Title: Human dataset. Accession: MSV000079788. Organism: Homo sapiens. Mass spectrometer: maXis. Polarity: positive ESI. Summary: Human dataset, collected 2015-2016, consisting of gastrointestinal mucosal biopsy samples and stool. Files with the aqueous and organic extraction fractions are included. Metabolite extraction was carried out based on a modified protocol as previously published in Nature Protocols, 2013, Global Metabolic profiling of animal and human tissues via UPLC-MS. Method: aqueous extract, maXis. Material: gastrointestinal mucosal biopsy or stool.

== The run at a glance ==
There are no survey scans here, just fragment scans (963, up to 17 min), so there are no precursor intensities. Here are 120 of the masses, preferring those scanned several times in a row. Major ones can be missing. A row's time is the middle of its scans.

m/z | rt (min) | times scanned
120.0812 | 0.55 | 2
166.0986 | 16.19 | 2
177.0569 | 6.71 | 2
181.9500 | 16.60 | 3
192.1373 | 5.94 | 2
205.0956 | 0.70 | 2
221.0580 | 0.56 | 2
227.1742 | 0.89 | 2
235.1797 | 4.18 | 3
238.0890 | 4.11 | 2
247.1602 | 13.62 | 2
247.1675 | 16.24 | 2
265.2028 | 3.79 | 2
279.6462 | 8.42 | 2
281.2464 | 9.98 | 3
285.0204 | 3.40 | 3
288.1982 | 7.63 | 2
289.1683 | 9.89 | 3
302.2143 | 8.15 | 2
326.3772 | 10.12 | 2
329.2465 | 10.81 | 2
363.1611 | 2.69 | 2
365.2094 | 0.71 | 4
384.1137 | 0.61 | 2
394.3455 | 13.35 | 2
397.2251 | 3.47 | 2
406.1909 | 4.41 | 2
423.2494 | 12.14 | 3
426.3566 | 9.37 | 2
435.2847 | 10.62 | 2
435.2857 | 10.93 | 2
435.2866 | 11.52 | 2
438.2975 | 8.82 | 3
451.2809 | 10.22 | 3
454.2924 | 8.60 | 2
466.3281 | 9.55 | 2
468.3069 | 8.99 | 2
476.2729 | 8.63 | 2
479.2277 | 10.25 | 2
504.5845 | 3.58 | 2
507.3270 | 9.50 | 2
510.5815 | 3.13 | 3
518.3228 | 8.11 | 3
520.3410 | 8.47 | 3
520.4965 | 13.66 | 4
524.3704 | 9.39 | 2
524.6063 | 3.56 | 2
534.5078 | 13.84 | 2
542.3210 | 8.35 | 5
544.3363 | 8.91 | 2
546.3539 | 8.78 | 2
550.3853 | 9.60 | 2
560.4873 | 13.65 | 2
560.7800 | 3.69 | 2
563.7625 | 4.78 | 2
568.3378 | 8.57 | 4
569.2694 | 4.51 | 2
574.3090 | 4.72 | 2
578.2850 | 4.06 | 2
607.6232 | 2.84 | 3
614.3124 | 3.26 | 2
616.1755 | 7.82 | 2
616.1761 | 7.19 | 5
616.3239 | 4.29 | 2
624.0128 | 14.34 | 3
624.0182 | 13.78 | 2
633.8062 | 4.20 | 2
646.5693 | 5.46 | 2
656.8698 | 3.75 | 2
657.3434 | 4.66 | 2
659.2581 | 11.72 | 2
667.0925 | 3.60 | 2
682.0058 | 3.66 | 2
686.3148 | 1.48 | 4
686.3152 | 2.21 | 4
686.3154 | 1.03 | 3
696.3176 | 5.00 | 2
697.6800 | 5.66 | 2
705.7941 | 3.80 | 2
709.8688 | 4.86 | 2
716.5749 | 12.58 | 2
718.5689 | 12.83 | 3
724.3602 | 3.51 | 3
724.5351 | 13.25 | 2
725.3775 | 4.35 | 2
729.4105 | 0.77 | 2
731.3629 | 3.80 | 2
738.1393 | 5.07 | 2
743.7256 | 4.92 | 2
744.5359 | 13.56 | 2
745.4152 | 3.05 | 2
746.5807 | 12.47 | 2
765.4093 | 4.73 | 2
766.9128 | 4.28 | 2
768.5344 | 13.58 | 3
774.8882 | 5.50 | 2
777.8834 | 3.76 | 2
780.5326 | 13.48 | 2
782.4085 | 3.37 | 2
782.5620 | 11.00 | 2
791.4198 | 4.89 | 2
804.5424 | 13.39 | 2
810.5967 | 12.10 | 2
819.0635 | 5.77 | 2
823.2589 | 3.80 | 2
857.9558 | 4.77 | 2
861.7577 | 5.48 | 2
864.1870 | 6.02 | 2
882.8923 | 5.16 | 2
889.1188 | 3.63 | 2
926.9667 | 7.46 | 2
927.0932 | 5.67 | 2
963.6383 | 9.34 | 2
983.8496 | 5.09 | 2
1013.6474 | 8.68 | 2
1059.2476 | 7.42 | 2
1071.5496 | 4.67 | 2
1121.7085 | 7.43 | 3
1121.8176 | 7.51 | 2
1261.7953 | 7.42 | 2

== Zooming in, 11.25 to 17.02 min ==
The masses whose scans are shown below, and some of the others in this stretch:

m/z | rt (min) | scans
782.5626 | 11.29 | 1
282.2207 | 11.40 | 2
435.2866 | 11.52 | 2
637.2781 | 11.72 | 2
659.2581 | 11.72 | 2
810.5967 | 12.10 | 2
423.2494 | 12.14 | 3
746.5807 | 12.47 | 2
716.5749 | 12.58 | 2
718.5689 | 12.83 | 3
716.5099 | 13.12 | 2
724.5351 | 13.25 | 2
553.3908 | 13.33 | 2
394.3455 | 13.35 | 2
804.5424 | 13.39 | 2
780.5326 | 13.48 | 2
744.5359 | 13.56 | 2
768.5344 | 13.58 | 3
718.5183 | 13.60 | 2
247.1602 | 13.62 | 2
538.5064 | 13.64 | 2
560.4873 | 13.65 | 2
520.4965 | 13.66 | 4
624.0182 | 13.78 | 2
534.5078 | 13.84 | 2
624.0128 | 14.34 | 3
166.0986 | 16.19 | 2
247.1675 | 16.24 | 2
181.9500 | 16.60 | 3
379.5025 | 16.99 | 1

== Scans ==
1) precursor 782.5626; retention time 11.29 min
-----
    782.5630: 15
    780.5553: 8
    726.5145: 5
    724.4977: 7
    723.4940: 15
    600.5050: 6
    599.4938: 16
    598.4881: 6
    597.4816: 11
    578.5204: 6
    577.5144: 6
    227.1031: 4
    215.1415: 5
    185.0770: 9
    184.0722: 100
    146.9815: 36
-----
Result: Ion formula probably C42H82NNaO8P+. (p = 0.64).
Annotated peaks: 782.5630: precursor; 723.4940: C39H73NaO8P+ (C3H9N lost); 600.5050: C33H72NNaO4P+; 598.4881: C33H70NNaO4P+; 215.1415: C15H19O+; 146.9815: C2H5NaO4P+

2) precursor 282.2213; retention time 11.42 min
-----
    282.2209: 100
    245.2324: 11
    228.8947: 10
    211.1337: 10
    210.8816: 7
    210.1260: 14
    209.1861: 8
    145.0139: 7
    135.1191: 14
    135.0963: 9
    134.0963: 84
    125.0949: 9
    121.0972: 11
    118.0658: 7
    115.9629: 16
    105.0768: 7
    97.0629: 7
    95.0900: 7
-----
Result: Ion C20H28N+, likely [M+H]+ of C20H27N; structure open. (p = 0.85).
Annotated peaks: 282.2209: precursor; 211.1337: C15H17N+•; 210.1260: C15H16N+ (C5H12 lost); 134.0963: C9H12N+
Structure candidates for C20H27N [M+H]+, most likely first: N-phenyl-4-(2,4,4-trimethylpentan-2-yl)aniline, CC(C)(C)CC(C)(C)c1ccc(Nc2ccccc2)cc1 0.34; DBDPA, CC(C)(C)c1ccc(Nc2ccc(C(C)(C)C)cc2)cc1 0.23; something else 0.43

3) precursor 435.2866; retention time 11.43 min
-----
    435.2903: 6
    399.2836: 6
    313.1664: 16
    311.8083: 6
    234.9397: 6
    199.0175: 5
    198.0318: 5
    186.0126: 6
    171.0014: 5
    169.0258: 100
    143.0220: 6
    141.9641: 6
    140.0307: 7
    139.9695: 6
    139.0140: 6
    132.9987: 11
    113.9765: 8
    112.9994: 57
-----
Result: Ion formula probably C22H44O6P+. A better scan would help confirm this. (p = 0.77).
Annotated peaks: 435.2903: precursor; 169.0258: C4H10O5P+; 112.9994: CH6O4P+

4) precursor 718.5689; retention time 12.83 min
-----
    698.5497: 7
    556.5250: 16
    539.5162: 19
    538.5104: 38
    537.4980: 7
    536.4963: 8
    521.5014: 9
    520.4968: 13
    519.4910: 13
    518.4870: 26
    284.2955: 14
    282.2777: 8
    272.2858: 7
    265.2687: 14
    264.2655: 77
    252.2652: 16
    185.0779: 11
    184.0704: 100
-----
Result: Ion formula probably C40H81NO7P+. A better scan would help confirm this.

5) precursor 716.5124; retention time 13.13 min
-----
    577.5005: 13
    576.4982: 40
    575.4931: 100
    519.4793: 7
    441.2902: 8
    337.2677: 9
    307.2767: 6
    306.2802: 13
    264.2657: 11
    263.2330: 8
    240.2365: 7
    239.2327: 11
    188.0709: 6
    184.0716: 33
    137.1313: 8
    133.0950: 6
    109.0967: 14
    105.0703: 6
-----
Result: Precursor loses C2H8NO4P to 575.4931. Fragments with one fitting formula: 137.1313 C10H17+, 105.0703 C8H9+.

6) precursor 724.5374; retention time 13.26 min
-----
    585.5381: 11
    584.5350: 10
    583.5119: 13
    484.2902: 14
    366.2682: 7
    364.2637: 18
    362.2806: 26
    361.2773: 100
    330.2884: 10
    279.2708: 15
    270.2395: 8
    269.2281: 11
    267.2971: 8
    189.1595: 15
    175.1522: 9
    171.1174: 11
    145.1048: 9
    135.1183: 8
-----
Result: No confident match or formula.

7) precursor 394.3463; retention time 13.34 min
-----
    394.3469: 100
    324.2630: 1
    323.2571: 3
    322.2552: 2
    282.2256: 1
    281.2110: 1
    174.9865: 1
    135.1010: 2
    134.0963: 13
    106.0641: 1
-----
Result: Tentatively DODPA, CC(C)(C)CC(C)(C)c1ccc(Nc2ccc(C(C)(C)CC(C)(C)C)cc2)cc1 or a related isomer (C28H43N, [M+H]+). A better scan would help confirm this. (p = 0.52).
Annotated peaks: 394.3469: precursor; 134.0963: C9H12N+; 106.0641: C7H8N+
Structure candidates for C28H43N [M+H]+, most likely first: DODPA, CC(C)(C)CC(C)(C)c1ccc(Nc2ccc(C(C)(C)CC(C)(C)C)cc2)cc1 0.38; something else 0.62

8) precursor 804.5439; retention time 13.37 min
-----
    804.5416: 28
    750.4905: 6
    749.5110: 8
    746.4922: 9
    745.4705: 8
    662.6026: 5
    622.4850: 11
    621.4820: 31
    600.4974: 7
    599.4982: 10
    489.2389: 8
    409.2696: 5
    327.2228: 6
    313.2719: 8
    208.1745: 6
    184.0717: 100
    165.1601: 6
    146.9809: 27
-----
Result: Ion formula probably C44H80NNaO8P+. A better scan would help confirm this. (p = 0.56).
Annotated peaks: 804.5416: precursor; 662.6026: C42H80NO4+; 489.2389: C25H39NaO6P+; 313.2719: C19H37O3+; 146.9809: C2H5NaO4P+

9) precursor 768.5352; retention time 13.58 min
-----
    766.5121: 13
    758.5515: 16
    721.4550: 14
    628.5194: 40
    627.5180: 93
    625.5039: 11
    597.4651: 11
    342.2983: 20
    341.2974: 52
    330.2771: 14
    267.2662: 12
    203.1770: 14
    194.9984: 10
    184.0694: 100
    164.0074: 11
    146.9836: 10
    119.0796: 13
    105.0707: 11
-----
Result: Precursor loses C2H8NO4P to 627.5180.

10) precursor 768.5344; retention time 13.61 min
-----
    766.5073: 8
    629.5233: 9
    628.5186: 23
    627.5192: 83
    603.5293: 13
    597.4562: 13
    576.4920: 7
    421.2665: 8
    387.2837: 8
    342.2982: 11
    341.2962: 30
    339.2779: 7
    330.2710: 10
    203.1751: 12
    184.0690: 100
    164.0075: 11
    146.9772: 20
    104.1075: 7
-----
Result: Fragments with one fitting formula: 104.1075 C5H14NO+.

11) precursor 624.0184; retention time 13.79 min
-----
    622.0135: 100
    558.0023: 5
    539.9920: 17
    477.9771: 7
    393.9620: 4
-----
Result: Reads as inorganic or metal-containing ion. (p = 0.80)

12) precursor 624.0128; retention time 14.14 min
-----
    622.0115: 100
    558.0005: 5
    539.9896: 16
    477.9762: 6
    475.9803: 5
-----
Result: Reads as inorganic or metal-containing ion. (p = 0.80)

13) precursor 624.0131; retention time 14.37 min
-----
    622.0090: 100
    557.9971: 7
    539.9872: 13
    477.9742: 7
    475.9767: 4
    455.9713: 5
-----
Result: Reads as inorganic or metal-containing ion. (p = 0.80)

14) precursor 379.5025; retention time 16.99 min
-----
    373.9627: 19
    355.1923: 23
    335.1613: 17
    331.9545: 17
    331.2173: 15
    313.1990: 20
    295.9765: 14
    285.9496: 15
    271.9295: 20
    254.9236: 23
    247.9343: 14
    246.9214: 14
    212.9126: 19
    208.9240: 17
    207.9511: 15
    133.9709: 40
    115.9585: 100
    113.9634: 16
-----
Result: Reads as inorganic or metal-containing ion. (p = 0.65)

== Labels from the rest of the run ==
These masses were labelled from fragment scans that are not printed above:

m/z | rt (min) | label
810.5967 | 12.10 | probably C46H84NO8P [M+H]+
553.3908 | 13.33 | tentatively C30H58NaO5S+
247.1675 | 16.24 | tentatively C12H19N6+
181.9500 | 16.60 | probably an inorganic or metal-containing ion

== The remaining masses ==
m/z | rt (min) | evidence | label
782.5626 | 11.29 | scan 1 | tentatively C42H82NNaO8P+
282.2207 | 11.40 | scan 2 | probably C20H27N [M+H]+
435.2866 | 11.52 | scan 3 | tentatively C22H44O6P+
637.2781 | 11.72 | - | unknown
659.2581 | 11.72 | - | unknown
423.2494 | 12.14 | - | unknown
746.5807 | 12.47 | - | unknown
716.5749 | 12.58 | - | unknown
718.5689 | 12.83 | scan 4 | tentatively C40H81NO7P+
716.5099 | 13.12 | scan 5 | unknown
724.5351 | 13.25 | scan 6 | unknown
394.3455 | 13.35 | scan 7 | tentatively DODPA or an isomer, C28H43N [M+H]+, usually a lab contaminant
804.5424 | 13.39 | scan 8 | tentatively C44H80NNaO8P+
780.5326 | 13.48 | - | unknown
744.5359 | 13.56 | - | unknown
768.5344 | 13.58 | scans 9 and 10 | unknown
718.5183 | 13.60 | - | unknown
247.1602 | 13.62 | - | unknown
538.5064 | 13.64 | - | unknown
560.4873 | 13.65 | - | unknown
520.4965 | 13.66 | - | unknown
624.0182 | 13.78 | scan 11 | probably an inorganic or metal-containing ion
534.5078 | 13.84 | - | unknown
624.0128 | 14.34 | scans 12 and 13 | probably an inorganic or metal-containing ion
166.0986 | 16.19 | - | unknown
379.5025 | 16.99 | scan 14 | probably an inorganic or metal-containing ion